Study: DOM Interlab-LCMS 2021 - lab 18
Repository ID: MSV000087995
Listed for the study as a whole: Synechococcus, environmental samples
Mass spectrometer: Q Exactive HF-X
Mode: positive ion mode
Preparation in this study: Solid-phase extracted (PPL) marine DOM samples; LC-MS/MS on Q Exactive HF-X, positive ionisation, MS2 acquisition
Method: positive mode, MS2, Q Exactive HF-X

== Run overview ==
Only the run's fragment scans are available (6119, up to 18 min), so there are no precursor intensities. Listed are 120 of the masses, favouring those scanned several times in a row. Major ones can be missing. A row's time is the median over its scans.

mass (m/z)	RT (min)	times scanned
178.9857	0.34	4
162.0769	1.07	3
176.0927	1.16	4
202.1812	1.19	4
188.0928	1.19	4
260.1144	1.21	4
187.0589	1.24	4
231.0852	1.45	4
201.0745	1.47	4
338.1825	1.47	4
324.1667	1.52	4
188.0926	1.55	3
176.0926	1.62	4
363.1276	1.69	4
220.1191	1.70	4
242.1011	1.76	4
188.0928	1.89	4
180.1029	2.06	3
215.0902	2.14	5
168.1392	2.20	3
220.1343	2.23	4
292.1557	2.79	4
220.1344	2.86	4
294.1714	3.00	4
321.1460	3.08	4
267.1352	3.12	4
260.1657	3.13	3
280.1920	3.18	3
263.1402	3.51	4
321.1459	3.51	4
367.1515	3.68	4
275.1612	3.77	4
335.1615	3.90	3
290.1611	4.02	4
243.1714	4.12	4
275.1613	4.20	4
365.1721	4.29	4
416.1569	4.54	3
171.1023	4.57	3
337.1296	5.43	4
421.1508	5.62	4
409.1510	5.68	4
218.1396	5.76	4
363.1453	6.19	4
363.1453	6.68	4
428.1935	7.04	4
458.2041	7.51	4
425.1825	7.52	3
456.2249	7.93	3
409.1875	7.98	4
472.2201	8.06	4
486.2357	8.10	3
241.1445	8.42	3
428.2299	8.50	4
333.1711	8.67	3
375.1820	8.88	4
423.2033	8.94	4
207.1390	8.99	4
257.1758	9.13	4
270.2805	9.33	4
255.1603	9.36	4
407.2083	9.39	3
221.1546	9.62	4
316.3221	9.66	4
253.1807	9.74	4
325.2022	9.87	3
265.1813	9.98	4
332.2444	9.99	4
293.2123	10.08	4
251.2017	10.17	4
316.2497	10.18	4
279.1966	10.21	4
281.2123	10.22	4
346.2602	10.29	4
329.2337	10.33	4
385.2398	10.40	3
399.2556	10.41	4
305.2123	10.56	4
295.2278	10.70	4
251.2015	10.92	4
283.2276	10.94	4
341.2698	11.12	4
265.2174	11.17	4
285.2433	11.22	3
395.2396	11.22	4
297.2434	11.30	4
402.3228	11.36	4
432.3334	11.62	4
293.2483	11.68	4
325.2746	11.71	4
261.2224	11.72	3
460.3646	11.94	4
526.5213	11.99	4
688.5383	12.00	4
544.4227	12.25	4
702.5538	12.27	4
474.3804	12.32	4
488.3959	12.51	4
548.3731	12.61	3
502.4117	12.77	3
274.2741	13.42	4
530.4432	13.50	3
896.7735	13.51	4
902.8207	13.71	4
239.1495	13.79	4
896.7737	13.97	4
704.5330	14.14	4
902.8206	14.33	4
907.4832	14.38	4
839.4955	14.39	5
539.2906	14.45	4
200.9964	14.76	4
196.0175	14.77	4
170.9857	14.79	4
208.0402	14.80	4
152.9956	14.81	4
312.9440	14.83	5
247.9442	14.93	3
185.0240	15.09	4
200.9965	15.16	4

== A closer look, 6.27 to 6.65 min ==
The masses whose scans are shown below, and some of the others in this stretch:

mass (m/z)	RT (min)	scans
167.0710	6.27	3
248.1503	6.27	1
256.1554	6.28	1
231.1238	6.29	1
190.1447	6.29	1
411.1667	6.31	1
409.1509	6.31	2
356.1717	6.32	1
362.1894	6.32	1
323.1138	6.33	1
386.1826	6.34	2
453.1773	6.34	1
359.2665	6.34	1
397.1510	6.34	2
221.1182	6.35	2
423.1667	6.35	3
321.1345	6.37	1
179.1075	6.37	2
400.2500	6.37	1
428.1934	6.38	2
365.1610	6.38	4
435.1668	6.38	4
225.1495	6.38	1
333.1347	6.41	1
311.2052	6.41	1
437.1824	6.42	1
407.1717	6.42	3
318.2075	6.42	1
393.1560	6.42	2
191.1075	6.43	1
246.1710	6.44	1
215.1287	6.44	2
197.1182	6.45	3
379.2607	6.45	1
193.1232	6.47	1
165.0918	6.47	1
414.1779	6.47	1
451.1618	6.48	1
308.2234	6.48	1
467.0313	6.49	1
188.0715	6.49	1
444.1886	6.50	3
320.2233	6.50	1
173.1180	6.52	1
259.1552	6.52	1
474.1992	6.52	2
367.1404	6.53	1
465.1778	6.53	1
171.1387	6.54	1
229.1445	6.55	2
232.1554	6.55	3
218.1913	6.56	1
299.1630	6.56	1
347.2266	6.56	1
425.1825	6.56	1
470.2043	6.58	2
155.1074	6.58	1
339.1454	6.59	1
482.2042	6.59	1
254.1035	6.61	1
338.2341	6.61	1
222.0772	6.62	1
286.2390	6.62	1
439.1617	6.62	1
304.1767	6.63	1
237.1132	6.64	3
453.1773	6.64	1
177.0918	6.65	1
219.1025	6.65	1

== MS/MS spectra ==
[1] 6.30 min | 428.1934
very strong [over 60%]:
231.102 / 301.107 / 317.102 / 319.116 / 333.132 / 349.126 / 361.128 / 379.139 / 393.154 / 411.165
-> Tentative composition C20H30NO9+. Confidence 0.70.
Peaks:
  411.165: C20H27O9+ (NH3 lost)
  393.154: C20H25O8+ (H2O + NH3 lost)
  379.139: C19H23O8+
  361.128: C19H21O7+
  317.102: C17H17O6+
  301.107: C17H17O5+
  231.102: C14H15O3+

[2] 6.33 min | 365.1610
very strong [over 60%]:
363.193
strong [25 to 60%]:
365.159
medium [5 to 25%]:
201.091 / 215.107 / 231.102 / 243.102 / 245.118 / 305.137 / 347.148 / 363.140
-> C19H25O7+; most likely C19H24O7 as [M+H]+. No structure assigned. Confidence 0.93.
Peaks:
  365.159: C19H25O7+ (precursor)
  245.118: C15H17O3+
  243.102: C15H15O3+
  231.102: C14H15O3+
  215.107: C14H15O2+
  201.091: C13H13O2+

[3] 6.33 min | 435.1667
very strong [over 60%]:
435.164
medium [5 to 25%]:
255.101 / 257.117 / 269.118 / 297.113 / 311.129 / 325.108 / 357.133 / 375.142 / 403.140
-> C22H27O9+; most likely C22H26O9 as [M+H]+. No structure assigned. Confidence 0.83.
Peaks:
  435.164: C22H27O9+ (precursor)
  403.140: C21H23O8+ (CH4O lost)
  357.133: C20H21O6+ (C2H6O3 lost)
  325.108: C19H17O5+
  311.129: C19H19O4+
  297.113: C18H17O4+
  269.118: C17H17O3+
  257.117: C16H17O3+
  255.101: C16H15O3+

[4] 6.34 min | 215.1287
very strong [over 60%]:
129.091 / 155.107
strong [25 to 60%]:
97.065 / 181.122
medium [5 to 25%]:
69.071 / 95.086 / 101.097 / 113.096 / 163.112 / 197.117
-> Composition C11H19O4+; not identified further. Confidence 0.99.
Peaks:
  197.117: C11H17O3+ (H2O lost)
  155.107: C9H15O2+ (C2H4O2 lost)
  129.091: C7H13O2+ (C4H6O2 lost)
  113.096: C7H13O+
  101.097: C6H13O+
  97.065: C6H9O+
  95.086: C7H11+
  69.071: C5H9+

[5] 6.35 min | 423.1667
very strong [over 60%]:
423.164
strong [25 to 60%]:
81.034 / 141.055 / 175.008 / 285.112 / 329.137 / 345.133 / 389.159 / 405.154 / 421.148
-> Tentative composition C21H27O9+. Confidence 0.83.
Peaks:
  423.164: C21H27O9+ (precursor)
  405.154: C21H25O8+ (H2O lost)
  345.133: C19H21O6+ (C2H6O3 lost)
  329.137: C19H21O5+ (C2H6O4 lost)
  285.112: C17H17O4+
  141.055: C7H9O3+
  81.034: C5H5O+

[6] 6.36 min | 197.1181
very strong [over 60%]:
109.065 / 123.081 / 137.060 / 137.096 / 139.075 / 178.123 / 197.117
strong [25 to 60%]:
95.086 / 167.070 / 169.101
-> C11H17O3+; most likely C11H16O3 as [M+H]+. No structure assigned. Confidence 0.89.
Peaks:
  197.117: C11H17O3+ (precursor)
  167.070: C9H11O3+ (C2H6 lost)
  139.075: C8H11O2+ (C3H6O lost)
  137.096: C9H13O+ (C2H4O2 lost)
  137.060: C8H9O2+ (C3H8O lost)
  123.081: C8H11O+ (C3H6O2 lost)
  109.065: C7H9O+ (C4H8O2 lost)
  95.086: C7H11+

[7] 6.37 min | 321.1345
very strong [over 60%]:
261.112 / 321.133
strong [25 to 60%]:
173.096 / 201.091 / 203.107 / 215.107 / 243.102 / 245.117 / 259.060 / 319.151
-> Composition C17H21O6+; not identified further. Confidence 1.00.
Peaks:
  321.133: C17H21O6+ (precursor)
  261.112: C15H17O4+ (C2H4O2 lost)
  259.060: C14H11O5+
  245.117: C15H17O3+ (C2H4O3 lost)
  243.102: C15H15O3+ (C2H6O3 lost)
  215.107: C14H15O2+
  203.107: C13H15O2+
  201.091: C13H13O2+
  173.096: C12H13O+

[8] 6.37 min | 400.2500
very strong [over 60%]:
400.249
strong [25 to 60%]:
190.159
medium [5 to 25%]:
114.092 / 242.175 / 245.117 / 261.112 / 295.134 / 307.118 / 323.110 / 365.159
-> Tentative composition C24H34NO4+. Confidence 0.62.
Peaks:
  400.249: C24H34NO4+ (precursor)
  261.112: C15H17O4+
  245.117: C15H17O3+
  242.175: C13H24NO3+
  190.159: C13H20N+
  114.092: C6H12NO+

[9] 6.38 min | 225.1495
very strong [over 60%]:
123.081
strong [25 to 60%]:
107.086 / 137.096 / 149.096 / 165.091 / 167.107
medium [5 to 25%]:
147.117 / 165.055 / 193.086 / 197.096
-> C13H21O3+; most likely C13H20O3 as [M+H]+. No structure assigned. Confidence 0.97.
Peaks:
  167.107: C10H15O2+ (C3H6O lost)
  165.091: C10H13O2+ (C3H8O lost)
  149.096: C10H13O+ (C3H8O2 lost)
  147.117: C11H15+ (C2H6O3 lost)
  137.096: C9H13O+ (C4H8O2 lost)
  123.081: C8H11O+
  107.086: C8H11+

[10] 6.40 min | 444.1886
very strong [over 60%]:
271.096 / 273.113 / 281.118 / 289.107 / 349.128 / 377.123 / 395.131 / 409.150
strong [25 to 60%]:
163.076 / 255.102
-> Tentative composition C20H30NO10+. Confidence 0.58.
Peaks:
  409.150: C20H25O9+ (H2O + NH3 lost)
  377.123: C19H21O8+
  349.128: C18H21O7+
  281.118: C18H17O3+
  163.076: C10H11O2+

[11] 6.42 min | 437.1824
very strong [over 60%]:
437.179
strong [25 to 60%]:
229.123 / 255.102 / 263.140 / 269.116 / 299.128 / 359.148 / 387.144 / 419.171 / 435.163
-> Tentative composition C22H29O9+. Confidence 0.79.
Peaks:
  437.179: C22H29O9+ (precursor)
  419.171: C22H27O8+ (H2O lost)
  387.144: C21H23O7+
  359.148: C20H23O6+ (C2H6O3 lost)
  299.128: C18H19O4+
  255.102: C16H15O3+
  229.123: C15H17O2+

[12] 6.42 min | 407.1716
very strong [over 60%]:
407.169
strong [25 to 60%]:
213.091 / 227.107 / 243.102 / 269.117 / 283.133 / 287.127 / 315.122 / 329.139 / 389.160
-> Composition C21H27O8+; not identified further. Confidence 0.99.
Peaks:
  407.169: C21H27O8+ (precursor)
  389.160: C21H25O7+ (H2O lost)
  329.139: C19H21O5+ (C2H6O3 lost)
  315.122: C18H19O5+ (C3H8O3 lost)
  287.127: C17H19O4+
  283.133: C18H19O3+
  269.117: C17H17O3+
  243.102: C15H15O3+
  227.107: C15H15O2+
  213.091: C14H13O2+

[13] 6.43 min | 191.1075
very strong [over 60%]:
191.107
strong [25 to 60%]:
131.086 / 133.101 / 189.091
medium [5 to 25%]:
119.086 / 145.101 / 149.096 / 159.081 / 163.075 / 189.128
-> Composition C12H15O2+; not identified further. Confidence 0.99.
Peaks:
  191.107: C12H15O2+ (precursor)
  163.075: C10H11O2+ (C2H4 lost)
  159.081: C11H11O+ (CH4O lost)
  149.096: C10H13O+ (C2H2O lost)
  145.101: C11H13+ (CH2O2 lost)
  133.101: C10H13+ (C2H2O2 lost)
  131.086: C10H11+ (C2H4O2 lost)
  119.086: C9H11+ (C3H4O2 lost)

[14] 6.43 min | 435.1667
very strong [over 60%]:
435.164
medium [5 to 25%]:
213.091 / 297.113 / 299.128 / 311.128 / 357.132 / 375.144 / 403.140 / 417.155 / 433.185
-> Tentative composition C22H27O9+. Confidence 0.81.
Peaks:
  435.164: C22H27O9+ (precursor)
  417.155: C22H25O8+ (H2O lost)
  403.140: C21H23O8+ (CH4O lost)
  375.144: C20H23O7+ (C2H4O2 lost)
  357.132: C20H21O6+ (C2H6O3 lost)
  311.128: C19H19O4+
  299.128: C18H19O4+
  297.113: C18H17O4+
  213.091: C14H13O2+

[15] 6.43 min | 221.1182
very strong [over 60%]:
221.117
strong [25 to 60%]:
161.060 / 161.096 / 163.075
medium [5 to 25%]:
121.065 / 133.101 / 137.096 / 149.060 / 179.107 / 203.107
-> Composition C13H17O3+; not identified further. Confidence 1.00.
Peaks:
  221.117: C13H17O3+ (precursor)
  203.107: C13H15O2+ (H2O lost)
  179.107: C11H15O2+ (C2H2O lost)
  163.075: C10H11O2+ (C3H6O lost)
  161.096: C11H13O+ (C2H4O2 lost)
  161.060: C10H9O2+ (C3H8O lost)
  149.060: C9H9O2+ (C4H8O lost)
  137.096: C9H13O+ (C4H4O2 lost)
  133.101: C10H13+ (C3H4O3 lost)
  121.065: C8H9O+

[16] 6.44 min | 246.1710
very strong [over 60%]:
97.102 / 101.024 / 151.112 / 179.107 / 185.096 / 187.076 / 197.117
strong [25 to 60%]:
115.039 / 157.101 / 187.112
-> C12H24NO4+; most likely C12H20O4 as [M+NH4]+. No structure assigned. Confidence 0.99.
Peaks:
  197.117: C11H17O3+
  179.107: C11H15O2+
  157.101: C12H13+
  151.112: C10H15O+
  115.039: C5H7O3+
  101.024: C4H5O3+
  97.102: C7H13+

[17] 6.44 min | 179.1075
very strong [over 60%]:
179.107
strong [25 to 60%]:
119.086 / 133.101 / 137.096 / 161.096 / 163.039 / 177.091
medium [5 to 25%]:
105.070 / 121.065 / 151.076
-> C11H15O2+; most likely C11H14O2 as [M+H]+. No structure assigned. Confidence 0.85.
Peaks:
  179.107: C11H15O2+ (precursor)
  161.096: C11H13O+ (H2O lost)
  151.076: C9H11O2+ (C2H4 lost)
  137.096: C9H13O+ (C2H2O lost)
  133.101: C10H13+ (CH2O2 lost)
  121.065: C8H9O+ (C3H6O lost)
  119.086: C9H11+ (C2H4O2 lost)
  105.070: C8H9+ (C3H6O2 lost)

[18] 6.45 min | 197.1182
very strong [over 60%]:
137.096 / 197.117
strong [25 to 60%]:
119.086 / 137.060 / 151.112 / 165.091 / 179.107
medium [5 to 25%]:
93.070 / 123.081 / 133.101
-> Composition C11H17O3+; not identified further. Confidence 1.00.
Peaks:
  197.117: C11H17O3+ (precursor)
  179.107: C11H15O2+ (H2O lost)
  165.091: C10H13O2+ (CH4O lost)
  151.112: C10H15O+ (CH2O2 lost)
  137.096: C9H13O+ (C2H4O2 lost)
  137.060: C8H9O2+ (C3H8O lost)
  133.101: C10H13+ (CH2O2 + H2O lost)
  123.081: C8H11O+ (C3H6O2 lost)
  119.086: C9H11+ (C2H6O3 lost)
  93.070: C7H9+

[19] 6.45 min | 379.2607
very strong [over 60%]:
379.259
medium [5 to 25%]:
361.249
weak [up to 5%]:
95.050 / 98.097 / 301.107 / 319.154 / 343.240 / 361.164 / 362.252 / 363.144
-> C21H35N2O4+; most likely C21H34N2O4 as [M+H]+. No structure assigned. Confidence 0.72.
Peaks:
  379.259: C21H35N2O4+ (precursor)
  361.249: C21H33N2O3+ (H2O lost)
  343.240: C21H31N2O2+ (2 H2O lost)
  98.097: C6H12N+
  95.050: C6H7O+

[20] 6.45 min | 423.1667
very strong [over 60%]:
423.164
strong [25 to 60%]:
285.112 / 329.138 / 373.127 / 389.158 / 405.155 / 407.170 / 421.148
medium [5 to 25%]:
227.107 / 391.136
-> C21H27O9+; most likely C21H26O9 as [M+H]+. No structure assigned. Confidence 0.91.
Peaks:
  423.164: C21H27O9+ (precursor)
  405.155: C21H25O8+ (H2O lost)
  373.127: C20H21O7+
  329.138: C19H21O5+ (C2H6O4 lost)
  285.112: C17H17O4+
  227.107: C15H15O2+

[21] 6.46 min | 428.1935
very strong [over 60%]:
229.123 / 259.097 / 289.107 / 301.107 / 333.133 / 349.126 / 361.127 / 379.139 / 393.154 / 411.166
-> Tentative composition C20H30NO9+. Confidence 0.79.
Peaks:
  411.166: C20H27O9+ (NH3 lost)
  393.154: C20H25O8+ (H2O + NH3 lost)
  379.139: C19H23O8+
  361.127: C19H21O7+
  333.133: C18H21O6+
  301.107: C17H17O5+
  229.123: C15H17O2+

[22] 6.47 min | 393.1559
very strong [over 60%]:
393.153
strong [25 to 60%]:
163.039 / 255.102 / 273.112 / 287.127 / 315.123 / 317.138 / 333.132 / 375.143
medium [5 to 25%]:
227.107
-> Composition C20H25O8+; not identified further. Confidence 0.96.
Peaks:
  393.153: C20H25O8+ (precursor)
  375.143: C20H23O7+ (H2O lost)
  317.138: C18H21O5+ (C2H4O3 lost)
  315.123: C18H19O5+ (C2H6O3 lost)
  287.127: C17H19O4+
  273.112: C16H17O4+
  255.102: C16H15O3+
  227.107: C15H15O2+
  163.039: C9H7O3+

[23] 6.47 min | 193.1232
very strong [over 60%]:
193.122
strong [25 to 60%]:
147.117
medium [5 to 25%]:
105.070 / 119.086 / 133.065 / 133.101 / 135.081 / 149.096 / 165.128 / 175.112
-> Composition C12H17O2+; not identified further. Confidence 1.00.
Peaks:
  193.122: C12H17O2+ (precursor)
  175.112: C12H15O+ (H2O lost)
  165.128: C11H17O+ (CO lost)
  149.096: C10H13O+ (C2H4O lost)
  147.117: C11H15+ (CH2O2 lost)
  135.081: C9H11O+ (C3H6O lost)
  133.101: C10H13+ (C2H4O2 lost)
  133.065: C9H9O+ (C3H8O lost)
  119.086: C9H11+ (C3H6O2 lost)
  105.070: C8H9+ (C4H8O2 lost)

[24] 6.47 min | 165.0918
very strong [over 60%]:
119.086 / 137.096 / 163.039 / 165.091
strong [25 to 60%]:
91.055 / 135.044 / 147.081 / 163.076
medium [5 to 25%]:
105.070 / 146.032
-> C10H13O2+; most likely C10H12O2 as [M+H]+. No structure assigned. Confidence 0.84.
Peaks:
  165.091: C10H13O2+ (precursor)
  147.081: C10H11O+ (H2O lost)
  137.096: C9H13O+ (CO lost)
  135.044: C8H7O2+ (C2H6 lost)
  119.086: C9H11+ (CH2O2 lost)
  105.070: C8H9+ (C2H4O2 lost)
  91.055: C7H7+ (C3H6O2 lost)
Ranked candidates for C10H12O2 [M+H]+:
  Duroquinone, CC1=C(C)C(=O)C(C)=C(C)C1=O 8%
  3,5-dimethyl-7,7a-dihydro-6H-1-benzofuran-2-one, CC1=CC2=C(C)C(=O)OC2CC1 5%
  3-[(1E)-4-methylpenta-1,3-dienyl]-2H-furan-5-one, CC(C)=CC=CC1=CC(=O)OC1 4%
  4,4-dimethyl-5,7a-dihydro-1-benzofuran-2-one, CC1(C)CC=CC2OC(=O)C=C21 4%
  4,7-dimethyl-4a,5-dihydro-4H-cyclopenta[c]pyran-3-one, CC1=CCC2C1=COC(=O)C2C 4%
  none of these 75%

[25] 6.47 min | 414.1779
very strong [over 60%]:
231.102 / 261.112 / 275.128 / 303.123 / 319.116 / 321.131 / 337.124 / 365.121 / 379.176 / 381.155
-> Tentative composition C19H28NO9+. Confidence 0.70.
Peaks:
  303.123: C17H19O5+
  275.128: C16H19O4+
  261.112: C15H17O4+
  231.102: C14H15O3+
Ranked candidates for C19H24O9 [M+NH4]+:
  CC(=O)OCC12C(C=C(C)C(=O)C1O)OC1C(O)C(OC(C)=O)C2(C)C12CO2 18%
  none of these 82%

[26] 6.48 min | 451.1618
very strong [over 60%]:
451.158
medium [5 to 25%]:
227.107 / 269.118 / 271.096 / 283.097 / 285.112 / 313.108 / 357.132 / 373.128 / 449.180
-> Tentative composition C22H27O10+. Confidence 0.81.
Peaks:
  451.158: C22H27O10+ (precursor)
  373.128: C20H21O7+ (C2H6O3 lost)
  313.108: C18H17O5+
  285.112: C17H17O4+
  283.097: C17H15O4+
  271.096: C16H15O4+
  269.118: C17H17O3+
  227.107: C15H15O2+

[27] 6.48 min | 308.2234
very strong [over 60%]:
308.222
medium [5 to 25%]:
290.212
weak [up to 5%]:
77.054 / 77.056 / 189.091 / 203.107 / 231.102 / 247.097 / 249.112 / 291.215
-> C18H30NO3+; most likely C18H29NO3 as [M+H]+. No structure assigned. Confidence 0.83.
Peaks:
  308.222: C18H30NO3+ (precursor)
  290.212: C18H28NO2+ (H2O lost)
Ranked candidates for C18H29NO3 [M+H]+:
  O=C(O)CC1(CN2CC3(CCCCC3)CC2=O)CCCCC1 29%
  none of these 71%

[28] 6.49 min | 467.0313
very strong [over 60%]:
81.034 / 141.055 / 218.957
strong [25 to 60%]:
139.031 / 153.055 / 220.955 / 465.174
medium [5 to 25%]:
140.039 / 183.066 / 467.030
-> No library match. No formula scored well. Fragments with one fitting formula: 81.034 C5H5O+.

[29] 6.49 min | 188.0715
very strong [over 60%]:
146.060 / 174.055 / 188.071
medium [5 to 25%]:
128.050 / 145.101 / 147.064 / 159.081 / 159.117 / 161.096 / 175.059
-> Composition C11H10NO2+; not identified further. Confidence 1.00.
Peaks:
  188.071: C11H10NO2+ (precursor)
  174.055: C10H8NO2+ (CH2 lost)
  146.060: C9H8NO+ (C2H2O lost)
  128.050: C9H6N+ (C2H4O2 lost)

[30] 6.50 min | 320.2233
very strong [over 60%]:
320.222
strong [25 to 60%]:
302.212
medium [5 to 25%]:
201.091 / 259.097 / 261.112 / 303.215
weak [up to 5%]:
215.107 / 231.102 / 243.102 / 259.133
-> Composition C19H30NO3+; not identified further.

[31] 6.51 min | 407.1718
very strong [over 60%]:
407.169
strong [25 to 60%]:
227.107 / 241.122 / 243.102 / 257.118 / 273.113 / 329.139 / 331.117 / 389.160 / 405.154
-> Tentative composition C21H27O8+. Confidence 0.87.
Peaks:
  407.169: C21H27O8+ (precursor)
  389.160: C21H25O7+ (H2O lost)
  331.117: C18H19O6+ (C3H8O2 lost)
  329.139: C19H21O5+ (C2H6O3 lost)
  273.113: C16H17O4+
  257.118: C16H17O3+
  243.102: C15H15O3+
  241.122: C16H17O2+
  227.107: C15H15O2+

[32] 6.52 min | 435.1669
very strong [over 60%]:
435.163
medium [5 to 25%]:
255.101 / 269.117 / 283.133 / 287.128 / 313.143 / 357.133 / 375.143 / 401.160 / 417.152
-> Composition C22H27O9+; not identified further. Confidence 0.99.
Peaks:
  435.163: C22H27O9+ (precursor)
  375.143: C20H23O7+ (C2H4O2 lost)
  357.133: C20H21O6+ (C2H6O3 lost)
  313.143: C19H21O4+
  287.128: C17H19O4+
  283.133: C18H19O3+
  269.117: C17H17O3+
  255.101: C16H15O3+

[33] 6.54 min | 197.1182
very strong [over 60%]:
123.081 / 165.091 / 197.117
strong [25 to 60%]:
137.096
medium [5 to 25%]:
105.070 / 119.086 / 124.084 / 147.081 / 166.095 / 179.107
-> Level 3: related to the [M+H]+ ion of Methyl jasmonate, CCC=CCC1C(=O)CCC1CC(=O)OC, with -C2H4 (-28.0313 Da). (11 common, 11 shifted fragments) So [M+H]+ of C11H16O3. Treat the relationship as a lead only.
Peaks:
  197.117: C11H17O3+ (precursor)
  179.107: C11H15O2+ (H2O lost)
  165.091: C10H13O2+ (CH4O lost)
  147.081: C10H11O+
  137.096: C9H13O+ (C2H4O2 lost)
  123.081: C8H11O+ (C3H6O2 lost)
  119.086: C9H11+ (C2H6O3 lost)
  105.070: C8H9+ (C3H8O3 lost)

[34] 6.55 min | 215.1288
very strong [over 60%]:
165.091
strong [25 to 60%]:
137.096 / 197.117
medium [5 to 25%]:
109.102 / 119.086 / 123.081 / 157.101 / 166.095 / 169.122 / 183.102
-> Composition C11H19O4+; not identified further. Confidence 1.00.
Peaks:
  197.117: C11H17O3+ (H2O lost)
  183.102: C10H15O3+ (CH4O lost)
  169.122: C10H17O2+ (CH2O2 lost)
  165.091: C10H13O2+
  137.096: C9H13O+ (C2H6O3 lost)
  123.081: C8H11O+ (C3H8O3 lost)
  119.086: C9H11+
  109.102: C8H13+

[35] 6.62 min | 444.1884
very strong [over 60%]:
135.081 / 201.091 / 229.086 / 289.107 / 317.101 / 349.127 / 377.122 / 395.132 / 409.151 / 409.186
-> Tentative composition C20H30NO10+. Confidence 0.54.
Peaks:
  409.151: C20H25O9+ (H2O + NH3 lost)
  377.122: C19H21O8+
  349.127: C18H21O7+
  317.101: C17H17O6+
  229.086: C14H13O3+
  201.091: C13H13O2+
  135.081: C9H11O+

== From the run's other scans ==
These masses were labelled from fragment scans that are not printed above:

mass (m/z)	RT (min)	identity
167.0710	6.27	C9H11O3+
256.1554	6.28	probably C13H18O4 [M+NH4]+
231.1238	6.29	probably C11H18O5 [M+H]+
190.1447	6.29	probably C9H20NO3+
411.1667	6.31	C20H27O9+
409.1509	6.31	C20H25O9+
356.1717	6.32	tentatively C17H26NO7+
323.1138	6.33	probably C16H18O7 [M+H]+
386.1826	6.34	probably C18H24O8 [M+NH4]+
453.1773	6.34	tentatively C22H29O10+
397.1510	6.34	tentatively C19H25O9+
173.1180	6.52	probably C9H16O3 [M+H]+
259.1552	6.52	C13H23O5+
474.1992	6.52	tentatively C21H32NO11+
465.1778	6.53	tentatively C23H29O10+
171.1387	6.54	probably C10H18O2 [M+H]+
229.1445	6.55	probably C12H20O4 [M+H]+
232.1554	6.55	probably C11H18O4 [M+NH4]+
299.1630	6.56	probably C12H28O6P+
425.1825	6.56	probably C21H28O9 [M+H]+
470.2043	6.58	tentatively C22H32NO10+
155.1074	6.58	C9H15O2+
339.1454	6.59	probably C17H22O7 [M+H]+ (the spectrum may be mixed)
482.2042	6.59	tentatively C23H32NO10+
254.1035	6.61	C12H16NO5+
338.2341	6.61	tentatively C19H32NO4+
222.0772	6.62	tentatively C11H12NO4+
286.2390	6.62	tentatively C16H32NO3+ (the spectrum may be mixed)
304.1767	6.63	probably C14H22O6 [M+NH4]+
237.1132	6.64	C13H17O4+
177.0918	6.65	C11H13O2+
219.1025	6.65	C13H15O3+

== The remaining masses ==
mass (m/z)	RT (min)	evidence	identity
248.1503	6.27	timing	probably [M+NH4]+ of the molecule that gives 231.1238 (C11H18O5)
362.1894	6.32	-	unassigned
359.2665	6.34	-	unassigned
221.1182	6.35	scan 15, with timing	probably [M+H-H2O]+ of the molecule that gives 256.1554 (C13H18O4)
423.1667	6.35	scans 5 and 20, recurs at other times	probably C21H26O9 [M+H]+ (perhaps background, or a peak's tail)
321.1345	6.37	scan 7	C17H21O6+
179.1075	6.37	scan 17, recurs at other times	probably C11H14O2 [M+H]+ (perhaps background, or a peak's tail)
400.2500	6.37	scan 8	tentatively C24H34NO4+
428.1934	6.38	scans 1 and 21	tentatively C20H30NO9+
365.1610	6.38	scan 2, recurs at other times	probably C19H24O7 [M+H]+ (perhaps background, or a peak's tail)
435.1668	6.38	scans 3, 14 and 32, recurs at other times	probably C22H26O9 [M+H]+ (perhaps background, or a peak's tail)
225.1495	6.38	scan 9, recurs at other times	probably C13H20O3 [M+H]+ (perhaps background, or a peak's tail)
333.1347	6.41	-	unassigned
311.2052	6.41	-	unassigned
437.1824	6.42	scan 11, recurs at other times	tentatively C22H29O9+ (perhaps background, or a peak's tail)
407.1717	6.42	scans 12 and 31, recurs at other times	C21H27O8+ (perhaps background, or a peak's tail)
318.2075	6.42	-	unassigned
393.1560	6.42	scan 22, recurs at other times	C20H25O8+ (perhaps background, or a peak's tail)
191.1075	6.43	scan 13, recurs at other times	C12H15O2+ (perhaps background, or a peak's tail)
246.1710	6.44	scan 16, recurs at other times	probably C12H20O4 [M+NH4]+ (perhaps background, or a peak's tail)
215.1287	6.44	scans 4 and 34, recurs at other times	C11H19O4+ (perhaps background, or a peak's tail)
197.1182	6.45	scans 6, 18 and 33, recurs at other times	probably C11H16O3 [M+H]+ (perhaps background, or a peak's tail)
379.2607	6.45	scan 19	probably C21H34N2O4 [M+H]+
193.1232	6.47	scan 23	C12H17O2+
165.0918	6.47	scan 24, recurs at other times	probably C10H12O2 [M+H]+ (perhaps background, or a peak's tail)
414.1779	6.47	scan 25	tentatively C19H28NO9+
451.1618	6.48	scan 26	tentatively C22H27O10+
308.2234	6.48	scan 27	probably C18H29NO3 [M+H]+
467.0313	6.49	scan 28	unassigned
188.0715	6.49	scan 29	C11H10NO2+
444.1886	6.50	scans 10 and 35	tentatively C20H30NO10+
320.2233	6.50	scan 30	probably C19H30NO3+
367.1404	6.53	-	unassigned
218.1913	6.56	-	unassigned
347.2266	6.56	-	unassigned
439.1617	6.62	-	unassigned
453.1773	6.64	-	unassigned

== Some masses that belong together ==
- At 6.28 min, 2 masses probably come from one molecule, C13H18O4: 256.1554 [M+NH4]+ and 221.1182 [M+H-H2O]+.
- At 6.29 min, 2 masses probably come from one molecule, C11H18O5: 231.1238 [M+H]+ and 248.1503 [M+NH4]+.